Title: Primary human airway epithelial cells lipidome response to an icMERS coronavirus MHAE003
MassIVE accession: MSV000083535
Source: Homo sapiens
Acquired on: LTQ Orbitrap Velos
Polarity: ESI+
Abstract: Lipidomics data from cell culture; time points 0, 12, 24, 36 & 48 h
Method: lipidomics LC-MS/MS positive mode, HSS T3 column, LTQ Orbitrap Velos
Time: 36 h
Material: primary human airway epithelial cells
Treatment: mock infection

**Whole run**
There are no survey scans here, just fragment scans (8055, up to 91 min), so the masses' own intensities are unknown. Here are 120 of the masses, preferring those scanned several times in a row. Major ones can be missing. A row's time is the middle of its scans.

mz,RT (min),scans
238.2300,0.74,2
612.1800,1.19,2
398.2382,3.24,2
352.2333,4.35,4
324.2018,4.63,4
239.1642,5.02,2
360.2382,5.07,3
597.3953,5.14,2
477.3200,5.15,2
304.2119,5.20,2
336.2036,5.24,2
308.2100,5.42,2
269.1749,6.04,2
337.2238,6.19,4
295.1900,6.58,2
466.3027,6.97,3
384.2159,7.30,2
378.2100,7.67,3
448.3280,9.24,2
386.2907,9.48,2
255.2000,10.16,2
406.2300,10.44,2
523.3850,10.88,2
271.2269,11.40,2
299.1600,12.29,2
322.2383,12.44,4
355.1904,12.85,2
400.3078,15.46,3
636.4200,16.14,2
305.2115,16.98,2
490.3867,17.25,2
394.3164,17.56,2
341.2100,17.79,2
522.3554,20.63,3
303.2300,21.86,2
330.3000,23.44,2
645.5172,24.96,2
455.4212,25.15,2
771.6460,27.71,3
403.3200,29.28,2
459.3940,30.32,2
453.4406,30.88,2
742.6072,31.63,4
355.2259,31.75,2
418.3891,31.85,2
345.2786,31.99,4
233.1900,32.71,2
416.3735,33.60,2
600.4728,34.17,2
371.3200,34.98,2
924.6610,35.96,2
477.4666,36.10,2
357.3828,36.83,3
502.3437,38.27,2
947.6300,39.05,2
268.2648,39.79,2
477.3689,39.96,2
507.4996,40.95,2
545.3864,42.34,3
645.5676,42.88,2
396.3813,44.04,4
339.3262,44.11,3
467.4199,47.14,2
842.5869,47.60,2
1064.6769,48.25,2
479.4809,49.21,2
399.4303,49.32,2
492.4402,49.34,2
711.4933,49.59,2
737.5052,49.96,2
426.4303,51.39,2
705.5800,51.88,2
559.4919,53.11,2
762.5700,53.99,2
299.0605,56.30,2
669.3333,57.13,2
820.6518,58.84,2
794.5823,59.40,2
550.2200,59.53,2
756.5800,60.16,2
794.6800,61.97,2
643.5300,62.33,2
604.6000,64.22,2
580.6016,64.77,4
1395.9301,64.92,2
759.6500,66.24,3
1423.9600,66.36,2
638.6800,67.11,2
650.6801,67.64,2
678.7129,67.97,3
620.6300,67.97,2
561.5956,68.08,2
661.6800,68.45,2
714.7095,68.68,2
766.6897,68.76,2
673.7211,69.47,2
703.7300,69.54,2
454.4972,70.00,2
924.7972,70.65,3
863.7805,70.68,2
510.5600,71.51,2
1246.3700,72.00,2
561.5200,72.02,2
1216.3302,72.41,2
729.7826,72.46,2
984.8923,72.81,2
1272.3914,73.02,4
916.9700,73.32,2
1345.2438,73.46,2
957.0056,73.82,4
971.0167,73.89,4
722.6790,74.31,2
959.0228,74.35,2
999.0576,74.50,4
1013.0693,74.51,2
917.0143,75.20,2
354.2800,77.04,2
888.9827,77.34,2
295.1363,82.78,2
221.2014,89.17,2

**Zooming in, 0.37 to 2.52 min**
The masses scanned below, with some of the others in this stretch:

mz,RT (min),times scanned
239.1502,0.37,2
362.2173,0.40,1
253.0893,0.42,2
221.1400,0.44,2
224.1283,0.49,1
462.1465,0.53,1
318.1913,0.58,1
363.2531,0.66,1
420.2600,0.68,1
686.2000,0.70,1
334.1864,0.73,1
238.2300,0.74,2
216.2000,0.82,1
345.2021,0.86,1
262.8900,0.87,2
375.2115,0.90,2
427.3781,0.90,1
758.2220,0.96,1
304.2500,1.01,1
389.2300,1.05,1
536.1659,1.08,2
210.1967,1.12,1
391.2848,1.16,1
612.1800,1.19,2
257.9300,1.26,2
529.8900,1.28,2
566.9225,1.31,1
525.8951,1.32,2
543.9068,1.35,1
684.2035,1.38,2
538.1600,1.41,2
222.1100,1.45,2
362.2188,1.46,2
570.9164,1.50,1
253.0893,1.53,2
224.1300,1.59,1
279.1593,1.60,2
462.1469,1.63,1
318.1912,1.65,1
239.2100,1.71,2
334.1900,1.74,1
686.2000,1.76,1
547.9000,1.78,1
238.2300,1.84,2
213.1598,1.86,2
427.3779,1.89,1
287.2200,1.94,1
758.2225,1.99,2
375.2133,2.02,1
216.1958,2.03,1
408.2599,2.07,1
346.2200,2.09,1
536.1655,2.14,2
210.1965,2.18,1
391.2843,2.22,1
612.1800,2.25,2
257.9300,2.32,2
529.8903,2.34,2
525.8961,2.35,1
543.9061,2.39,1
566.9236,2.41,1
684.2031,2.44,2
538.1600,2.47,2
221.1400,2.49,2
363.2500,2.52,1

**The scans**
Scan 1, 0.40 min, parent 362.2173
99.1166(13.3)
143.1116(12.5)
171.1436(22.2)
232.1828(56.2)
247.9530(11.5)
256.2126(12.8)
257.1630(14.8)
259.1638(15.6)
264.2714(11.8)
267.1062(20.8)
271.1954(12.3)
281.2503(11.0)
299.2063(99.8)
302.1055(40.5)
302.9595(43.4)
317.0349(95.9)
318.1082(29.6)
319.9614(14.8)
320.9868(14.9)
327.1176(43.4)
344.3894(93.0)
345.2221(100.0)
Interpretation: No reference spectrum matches. Formula: undetermined. Low-mass fragments fit 99.1166 C7H15+.

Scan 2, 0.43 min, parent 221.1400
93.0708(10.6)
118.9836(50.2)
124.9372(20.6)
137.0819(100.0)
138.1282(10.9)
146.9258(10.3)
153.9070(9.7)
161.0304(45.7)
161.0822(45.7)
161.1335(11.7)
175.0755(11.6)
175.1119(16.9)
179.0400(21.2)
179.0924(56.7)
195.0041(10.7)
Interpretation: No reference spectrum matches. Formula: undetermined. Neutral losses: C3H6 to 179.0924. Low-mass fragments fit 138.1282 C9H16N+.

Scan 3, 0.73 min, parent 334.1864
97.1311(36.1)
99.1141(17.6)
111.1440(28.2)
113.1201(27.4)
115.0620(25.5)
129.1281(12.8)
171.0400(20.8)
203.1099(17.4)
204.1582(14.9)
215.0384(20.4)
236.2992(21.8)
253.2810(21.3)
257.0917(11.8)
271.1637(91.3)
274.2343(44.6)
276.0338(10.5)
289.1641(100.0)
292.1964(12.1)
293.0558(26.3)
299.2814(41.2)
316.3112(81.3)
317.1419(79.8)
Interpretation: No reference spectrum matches. Formula: undetermined. Neutral losses: CH3NO to 289.1641. Low-mass fragments fit 129.1281 C8H17O+.

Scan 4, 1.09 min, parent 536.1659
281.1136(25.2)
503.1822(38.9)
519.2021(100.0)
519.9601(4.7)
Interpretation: Likely siloxane background ion. A better scan would help confirm this.

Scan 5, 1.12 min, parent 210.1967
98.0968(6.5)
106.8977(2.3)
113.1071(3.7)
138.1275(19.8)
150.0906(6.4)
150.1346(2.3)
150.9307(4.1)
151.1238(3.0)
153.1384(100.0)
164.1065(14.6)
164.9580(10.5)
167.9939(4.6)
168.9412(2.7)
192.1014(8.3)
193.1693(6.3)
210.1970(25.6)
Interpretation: Ion C12H24N3+, likely [M+H]+ of C12H23N3; structure open. A better scan would help confirm this.
Assigned peaks: 98.0968: C6H12N+ | 138.1275: C9H16N+ | 153.1384: C9H17N2+ | 193.1693: C12H21N2+ | 210.1970: C12H24N3+ (precursor)

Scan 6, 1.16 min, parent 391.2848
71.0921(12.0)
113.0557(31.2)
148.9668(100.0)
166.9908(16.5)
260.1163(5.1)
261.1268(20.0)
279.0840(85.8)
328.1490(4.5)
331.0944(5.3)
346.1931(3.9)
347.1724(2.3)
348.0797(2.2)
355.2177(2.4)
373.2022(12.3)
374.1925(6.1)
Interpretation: Best ion formula, uncertain: C24H39O4+. A better scan would help confirm this. Some main peaks are unassigned, so the spectrum may be mixed.

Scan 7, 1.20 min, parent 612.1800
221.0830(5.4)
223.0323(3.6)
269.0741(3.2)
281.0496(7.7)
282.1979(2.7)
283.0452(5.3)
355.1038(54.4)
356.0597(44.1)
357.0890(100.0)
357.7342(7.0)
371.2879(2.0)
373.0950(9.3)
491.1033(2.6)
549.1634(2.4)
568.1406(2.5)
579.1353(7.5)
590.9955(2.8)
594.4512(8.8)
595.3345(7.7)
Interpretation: Likely siloxane background ion. A better scan would help confirm this.

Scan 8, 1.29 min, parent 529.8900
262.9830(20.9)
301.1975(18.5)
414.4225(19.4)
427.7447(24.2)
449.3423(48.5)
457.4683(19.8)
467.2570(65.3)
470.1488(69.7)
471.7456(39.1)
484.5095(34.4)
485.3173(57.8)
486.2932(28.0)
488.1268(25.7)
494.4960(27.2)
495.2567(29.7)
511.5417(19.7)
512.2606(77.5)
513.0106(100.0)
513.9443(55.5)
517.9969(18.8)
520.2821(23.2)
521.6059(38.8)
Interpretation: Likely inorganic or metal-containing ion. A better scan would help confirm this.

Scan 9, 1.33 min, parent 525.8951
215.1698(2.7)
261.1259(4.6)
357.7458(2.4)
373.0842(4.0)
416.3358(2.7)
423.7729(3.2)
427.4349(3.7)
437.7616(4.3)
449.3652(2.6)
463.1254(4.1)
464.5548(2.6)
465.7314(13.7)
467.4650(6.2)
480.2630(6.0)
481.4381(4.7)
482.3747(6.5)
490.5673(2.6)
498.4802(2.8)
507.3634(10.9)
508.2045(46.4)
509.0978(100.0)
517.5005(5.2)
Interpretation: Likely inorganic or metal-containing ion. A better scan would help confirm this.

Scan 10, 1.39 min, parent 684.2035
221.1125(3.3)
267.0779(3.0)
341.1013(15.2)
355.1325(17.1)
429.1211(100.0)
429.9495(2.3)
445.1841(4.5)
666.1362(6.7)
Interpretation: Likely siloxane background ion. A better scan would help confirm this.

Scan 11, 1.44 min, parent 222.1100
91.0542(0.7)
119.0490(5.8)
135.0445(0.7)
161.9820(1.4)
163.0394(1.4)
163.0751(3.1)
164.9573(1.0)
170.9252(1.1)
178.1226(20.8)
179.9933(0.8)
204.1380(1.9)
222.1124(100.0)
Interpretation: Ion C12H16NO3+, likely [M+H]+ of C12H15NO3; structure open.
Assigned peaks: 119.0490: C8H7O+ | 163.0394: C9H7O3+ | 163.0751: C10H11O2+ | 178.1226: C11H16NO+ | 222.1124: C12H16NO3+ (precursor)

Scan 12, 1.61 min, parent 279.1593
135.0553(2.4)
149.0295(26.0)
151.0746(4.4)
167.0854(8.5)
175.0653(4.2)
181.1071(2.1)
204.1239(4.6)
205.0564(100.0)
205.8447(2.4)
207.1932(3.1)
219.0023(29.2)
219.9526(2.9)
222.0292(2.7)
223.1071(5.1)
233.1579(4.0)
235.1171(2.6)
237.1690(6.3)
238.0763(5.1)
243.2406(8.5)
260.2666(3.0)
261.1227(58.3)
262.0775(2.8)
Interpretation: The ion is C16H23O4+. A better scan would help confirm this. Some main peaks are unassigned, so the spectrum may be mixed.

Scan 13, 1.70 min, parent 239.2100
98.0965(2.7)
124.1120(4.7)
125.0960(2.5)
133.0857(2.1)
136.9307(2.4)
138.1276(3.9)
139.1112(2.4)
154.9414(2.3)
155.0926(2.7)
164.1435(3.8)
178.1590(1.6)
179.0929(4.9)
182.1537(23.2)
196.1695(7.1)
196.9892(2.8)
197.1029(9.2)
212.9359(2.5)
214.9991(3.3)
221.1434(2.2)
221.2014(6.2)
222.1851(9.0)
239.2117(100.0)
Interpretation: The ion is C14H27N2O+.
Assigned peaks: 98.0965: C6H12N+ | 124.1120: C8H14N+ | 125.0960: C8H13O+ | 138.1276: C9H16N+ | 139.1112: C9H15O+ | 164.1435: C11H18N+ | 178.1590: C12H20N+ | 182.1537: C11H20NO+ | 196.1695: C12H22NO+ | 221.2014: C14H25N2+ | 222.1851: C14H24NO+ | 239.2117: C14H27N2O+ (precursor)

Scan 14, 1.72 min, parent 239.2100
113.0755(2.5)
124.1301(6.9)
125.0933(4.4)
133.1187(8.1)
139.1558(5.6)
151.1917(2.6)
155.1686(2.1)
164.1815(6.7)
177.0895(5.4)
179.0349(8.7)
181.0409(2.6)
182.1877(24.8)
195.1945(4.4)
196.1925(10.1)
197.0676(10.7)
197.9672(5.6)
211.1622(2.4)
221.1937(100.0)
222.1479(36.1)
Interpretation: The ion is C14H27N2O+. A better scan would help confirm this. Some main peaks are unassigned, so the spectrum may be mixed.

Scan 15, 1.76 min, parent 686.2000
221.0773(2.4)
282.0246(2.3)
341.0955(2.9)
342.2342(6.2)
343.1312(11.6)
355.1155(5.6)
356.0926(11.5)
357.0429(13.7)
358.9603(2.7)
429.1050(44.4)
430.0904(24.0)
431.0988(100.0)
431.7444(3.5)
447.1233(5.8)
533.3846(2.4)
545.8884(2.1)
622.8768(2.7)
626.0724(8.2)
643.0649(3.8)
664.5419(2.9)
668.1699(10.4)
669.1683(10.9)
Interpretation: Likely siloxane background ion. A better scan would help confirm this.

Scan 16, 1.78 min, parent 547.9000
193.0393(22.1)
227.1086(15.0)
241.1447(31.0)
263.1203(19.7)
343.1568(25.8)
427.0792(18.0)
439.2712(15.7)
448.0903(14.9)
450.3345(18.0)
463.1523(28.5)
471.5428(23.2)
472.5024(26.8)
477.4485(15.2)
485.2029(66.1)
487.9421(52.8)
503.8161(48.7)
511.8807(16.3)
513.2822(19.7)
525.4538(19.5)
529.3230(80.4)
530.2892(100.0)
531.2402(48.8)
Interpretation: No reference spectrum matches. Formula: undetermined. Neutral losses: 2 H2O to 511.8807.

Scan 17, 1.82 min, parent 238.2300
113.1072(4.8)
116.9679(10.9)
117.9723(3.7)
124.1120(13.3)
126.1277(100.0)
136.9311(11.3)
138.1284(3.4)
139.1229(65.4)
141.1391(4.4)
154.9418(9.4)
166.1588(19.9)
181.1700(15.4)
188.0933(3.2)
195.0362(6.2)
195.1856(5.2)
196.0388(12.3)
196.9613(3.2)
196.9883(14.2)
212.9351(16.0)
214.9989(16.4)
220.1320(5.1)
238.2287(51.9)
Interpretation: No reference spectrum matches. Formula: undetermined.

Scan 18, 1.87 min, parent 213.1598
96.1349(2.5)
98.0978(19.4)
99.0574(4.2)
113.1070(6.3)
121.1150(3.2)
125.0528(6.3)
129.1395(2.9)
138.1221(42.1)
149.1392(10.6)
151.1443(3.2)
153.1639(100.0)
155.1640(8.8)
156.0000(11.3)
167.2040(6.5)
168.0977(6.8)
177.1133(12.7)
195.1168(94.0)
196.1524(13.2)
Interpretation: The ion is C11H21N2O2+. A better scan would help confirm this. Some main peaks are unassigned, so the spectrum may be mixed.

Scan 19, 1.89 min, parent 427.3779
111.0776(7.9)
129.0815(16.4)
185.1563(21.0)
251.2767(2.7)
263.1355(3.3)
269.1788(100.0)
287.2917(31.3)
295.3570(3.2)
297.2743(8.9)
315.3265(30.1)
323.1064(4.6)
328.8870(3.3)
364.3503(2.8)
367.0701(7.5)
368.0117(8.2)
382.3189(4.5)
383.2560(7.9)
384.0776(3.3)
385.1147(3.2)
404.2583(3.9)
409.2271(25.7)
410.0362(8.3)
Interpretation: Best ion formula, uncertain: C26H51O4+. Some main peaks are unassigned, so the spectrum may be mixed.

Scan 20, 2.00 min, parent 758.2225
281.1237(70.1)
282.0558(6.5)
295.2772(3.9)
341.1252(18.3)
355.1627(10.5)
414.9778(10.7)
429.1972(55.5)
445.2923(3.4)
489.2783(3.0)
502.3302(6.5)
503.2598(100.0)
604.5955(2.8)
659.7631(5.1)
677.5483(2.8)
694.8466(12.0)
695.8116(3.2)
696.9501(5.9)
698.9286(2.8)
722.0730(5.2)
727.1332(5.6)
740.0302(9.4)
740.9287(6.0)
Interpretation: Likely siloxane background ion. A better scan would help confirm this.

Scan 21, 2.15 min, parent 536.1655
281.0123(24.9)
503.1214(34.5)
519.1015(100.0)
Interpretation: Likely siloxane background ion. A better scan would help confirm this.

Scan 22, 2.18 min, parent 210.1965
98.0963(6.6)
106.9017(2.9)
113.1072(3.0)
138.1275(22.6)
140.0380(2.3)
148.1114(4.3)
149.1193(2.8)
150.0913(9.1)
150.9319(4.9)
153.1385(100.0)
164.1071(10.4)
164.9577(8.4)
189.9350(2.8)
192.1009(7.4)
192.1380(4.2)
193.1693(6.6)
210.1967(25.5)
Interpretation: Ion C12H24N3+, likely [M+H]+ of C12H23N3; structure open.
Assigned peaks: 98.0963: C6H12N+ | 138.1275: C9H16N+ | 153.1385: C9H17N2+ | 193.1693: C12H21N2+ | 210.1967: C12H24N3+ (precursor)

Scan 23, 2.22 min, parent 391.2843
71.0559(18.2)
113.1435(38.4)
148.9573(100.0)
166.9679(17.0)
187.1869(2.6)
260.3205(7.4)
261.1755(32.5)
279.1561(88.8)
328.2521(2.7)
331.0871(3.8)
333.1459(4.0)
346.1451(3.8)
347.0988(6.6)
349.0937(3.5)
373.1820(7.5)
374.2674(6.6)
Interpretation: Best ion formula, uncertain: C24H39O4+. Some main peaks are unassigned, so the spectrum may be mixed.

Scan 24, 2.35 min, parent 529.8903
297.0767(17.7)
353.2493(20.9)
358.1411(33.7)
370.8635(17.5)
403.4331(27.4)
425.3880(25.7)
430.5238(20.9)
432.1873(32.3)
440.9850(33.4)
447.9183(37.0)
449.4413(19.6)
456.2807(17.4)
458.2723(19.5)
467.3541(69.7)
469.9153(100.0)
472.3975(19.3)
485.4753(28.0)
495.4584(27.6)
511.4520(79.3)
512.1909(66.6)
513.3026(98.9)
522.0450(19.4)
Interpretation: Likely inorganic or metal-containing ion. A better scan would help confirm this.

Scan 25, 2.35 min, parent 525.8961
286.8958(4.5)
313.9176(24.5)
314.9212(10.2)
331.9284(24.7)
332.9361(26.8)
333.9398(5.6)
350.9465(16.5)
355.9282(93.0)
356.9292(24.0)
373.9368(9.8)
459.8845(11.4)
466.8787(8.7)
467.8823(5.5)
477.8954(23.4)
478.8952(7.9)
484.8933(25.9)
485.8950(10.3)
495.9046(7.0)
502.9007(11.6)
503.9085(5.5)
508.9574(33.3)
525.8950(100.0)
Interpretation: Likely inorganic or metal-containing ion.

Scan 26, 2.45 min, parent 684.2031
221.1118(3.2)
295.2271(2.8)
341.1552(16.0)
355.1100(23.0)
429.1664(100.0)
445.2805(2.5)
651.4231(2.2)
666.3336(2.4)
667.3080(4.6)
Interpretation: Likely siloxane background ion. A better scan would help confirm this.

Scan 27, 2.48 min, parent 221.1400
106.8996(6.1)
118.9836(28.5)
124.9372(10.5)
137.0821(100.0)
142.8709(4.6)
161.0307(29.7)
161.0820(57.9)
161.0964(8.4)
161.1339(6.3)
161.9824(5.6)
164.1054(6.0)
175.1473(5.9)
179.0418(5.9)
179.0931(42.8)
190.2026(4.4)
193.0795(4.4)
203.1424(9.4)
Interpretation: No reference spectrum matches. Formula candidates: C11H17N4O+, score 0.10. Neutral losses: C3H6 to 179.0931.

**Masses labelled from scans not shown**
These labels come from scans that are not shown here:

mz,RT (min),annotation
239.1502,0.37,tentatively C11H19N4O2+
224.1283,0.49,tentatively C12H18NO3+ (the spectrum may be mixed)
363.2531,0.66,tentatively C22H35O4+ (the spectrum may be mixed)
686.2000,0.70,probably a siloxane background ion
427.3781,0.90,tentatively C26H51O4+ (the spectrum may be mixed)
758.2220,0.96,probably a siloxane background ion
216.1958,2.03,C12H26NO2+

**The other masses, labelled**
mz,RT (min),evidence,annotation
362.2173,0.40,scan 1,unknown
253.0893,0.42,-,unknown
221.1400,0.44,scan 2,unknown
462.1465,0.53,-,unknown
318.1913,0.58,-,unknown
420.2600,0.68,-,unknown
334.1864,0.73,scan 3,unknown
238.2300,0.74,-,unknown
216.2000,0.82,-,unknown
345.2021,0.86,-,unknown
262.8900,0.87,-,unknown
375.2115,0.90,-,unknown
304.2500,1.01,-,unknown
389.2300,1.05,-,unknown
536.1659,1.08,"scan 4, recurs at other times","probably a siloxane background ion (perhaps background, or a peak's tail)"
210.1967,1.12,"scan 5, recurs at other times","probably C12H23N3 [M+H]+ (perhaps background, or a peak's tail)"
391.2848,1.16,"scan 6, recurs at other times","tentatively C24H39O4+ (the spectrum may be mixed) (perhaps background, or a peak's tail)"
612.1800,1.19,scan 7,probably a siloxane background ion
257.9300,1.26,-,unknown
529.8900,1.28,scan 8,probably an inorganic or metal-containing ion
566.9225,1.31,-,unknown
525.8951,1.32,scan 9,probably an inorganic or metal-containing ion
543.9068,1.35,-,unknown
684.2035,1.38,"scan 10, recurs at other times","probably a siloxane background ion (perhaps background, or a peak's tail)"
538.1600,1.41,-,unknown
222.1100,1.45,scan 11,probably C12H15NO3 [M+H]+
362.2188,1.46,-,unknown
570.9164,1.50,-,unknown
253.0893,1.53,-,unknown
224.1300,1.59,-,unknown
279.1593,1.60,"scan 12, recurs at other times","probably C16H23O4+ (the spectrum may be mixed) (perhaps background, or a peak's tail)"
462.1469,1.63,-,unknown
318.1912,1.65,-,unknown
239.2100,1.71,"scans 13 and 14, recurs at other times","C14H27N2O+ (perhaps background, or a peak's tail)"
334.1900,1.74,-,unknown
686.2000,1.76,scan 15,probably a siloxane background ion
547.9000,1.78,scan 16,unknown
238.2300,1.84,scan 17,unknown
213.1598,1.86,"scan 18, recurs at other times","probably C11H21N2O2+ (the spectrum may be mixed) (perhaps background, or a peak's tail)"
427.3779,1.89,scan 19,tentatively C26H51O4+ (the spectrum may be mixed)
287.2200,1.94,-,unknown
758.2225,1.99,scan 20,probably a siloxane background ion
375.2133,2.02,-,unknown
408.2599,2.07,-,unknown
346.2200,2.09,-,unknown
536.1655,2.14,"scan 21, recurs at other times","probably a siloxane background ion (perhaps background, or a peak's tail)"
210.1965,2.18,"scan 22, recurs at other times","probably C12H23N3 [M+H]+ (perhaps background, or a peak's tail)"
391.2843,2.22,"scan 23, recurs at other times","tentatively C24H39O4+ (the spectrum may be mixed) (perhaps background, or a peak's tail)"
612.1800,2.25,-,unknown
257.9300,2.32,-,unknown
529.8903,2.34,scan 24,probably an inorganic or metal-containing ion
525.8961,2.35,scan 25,probably an inorganic or metal-containing ion
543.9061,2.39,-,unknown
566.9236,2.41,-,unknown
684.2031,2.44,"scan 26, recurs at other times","probably a siloxane background ion (perhaps background, or a peak's tail)"
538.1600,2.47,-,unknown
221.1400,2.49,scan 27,unknown
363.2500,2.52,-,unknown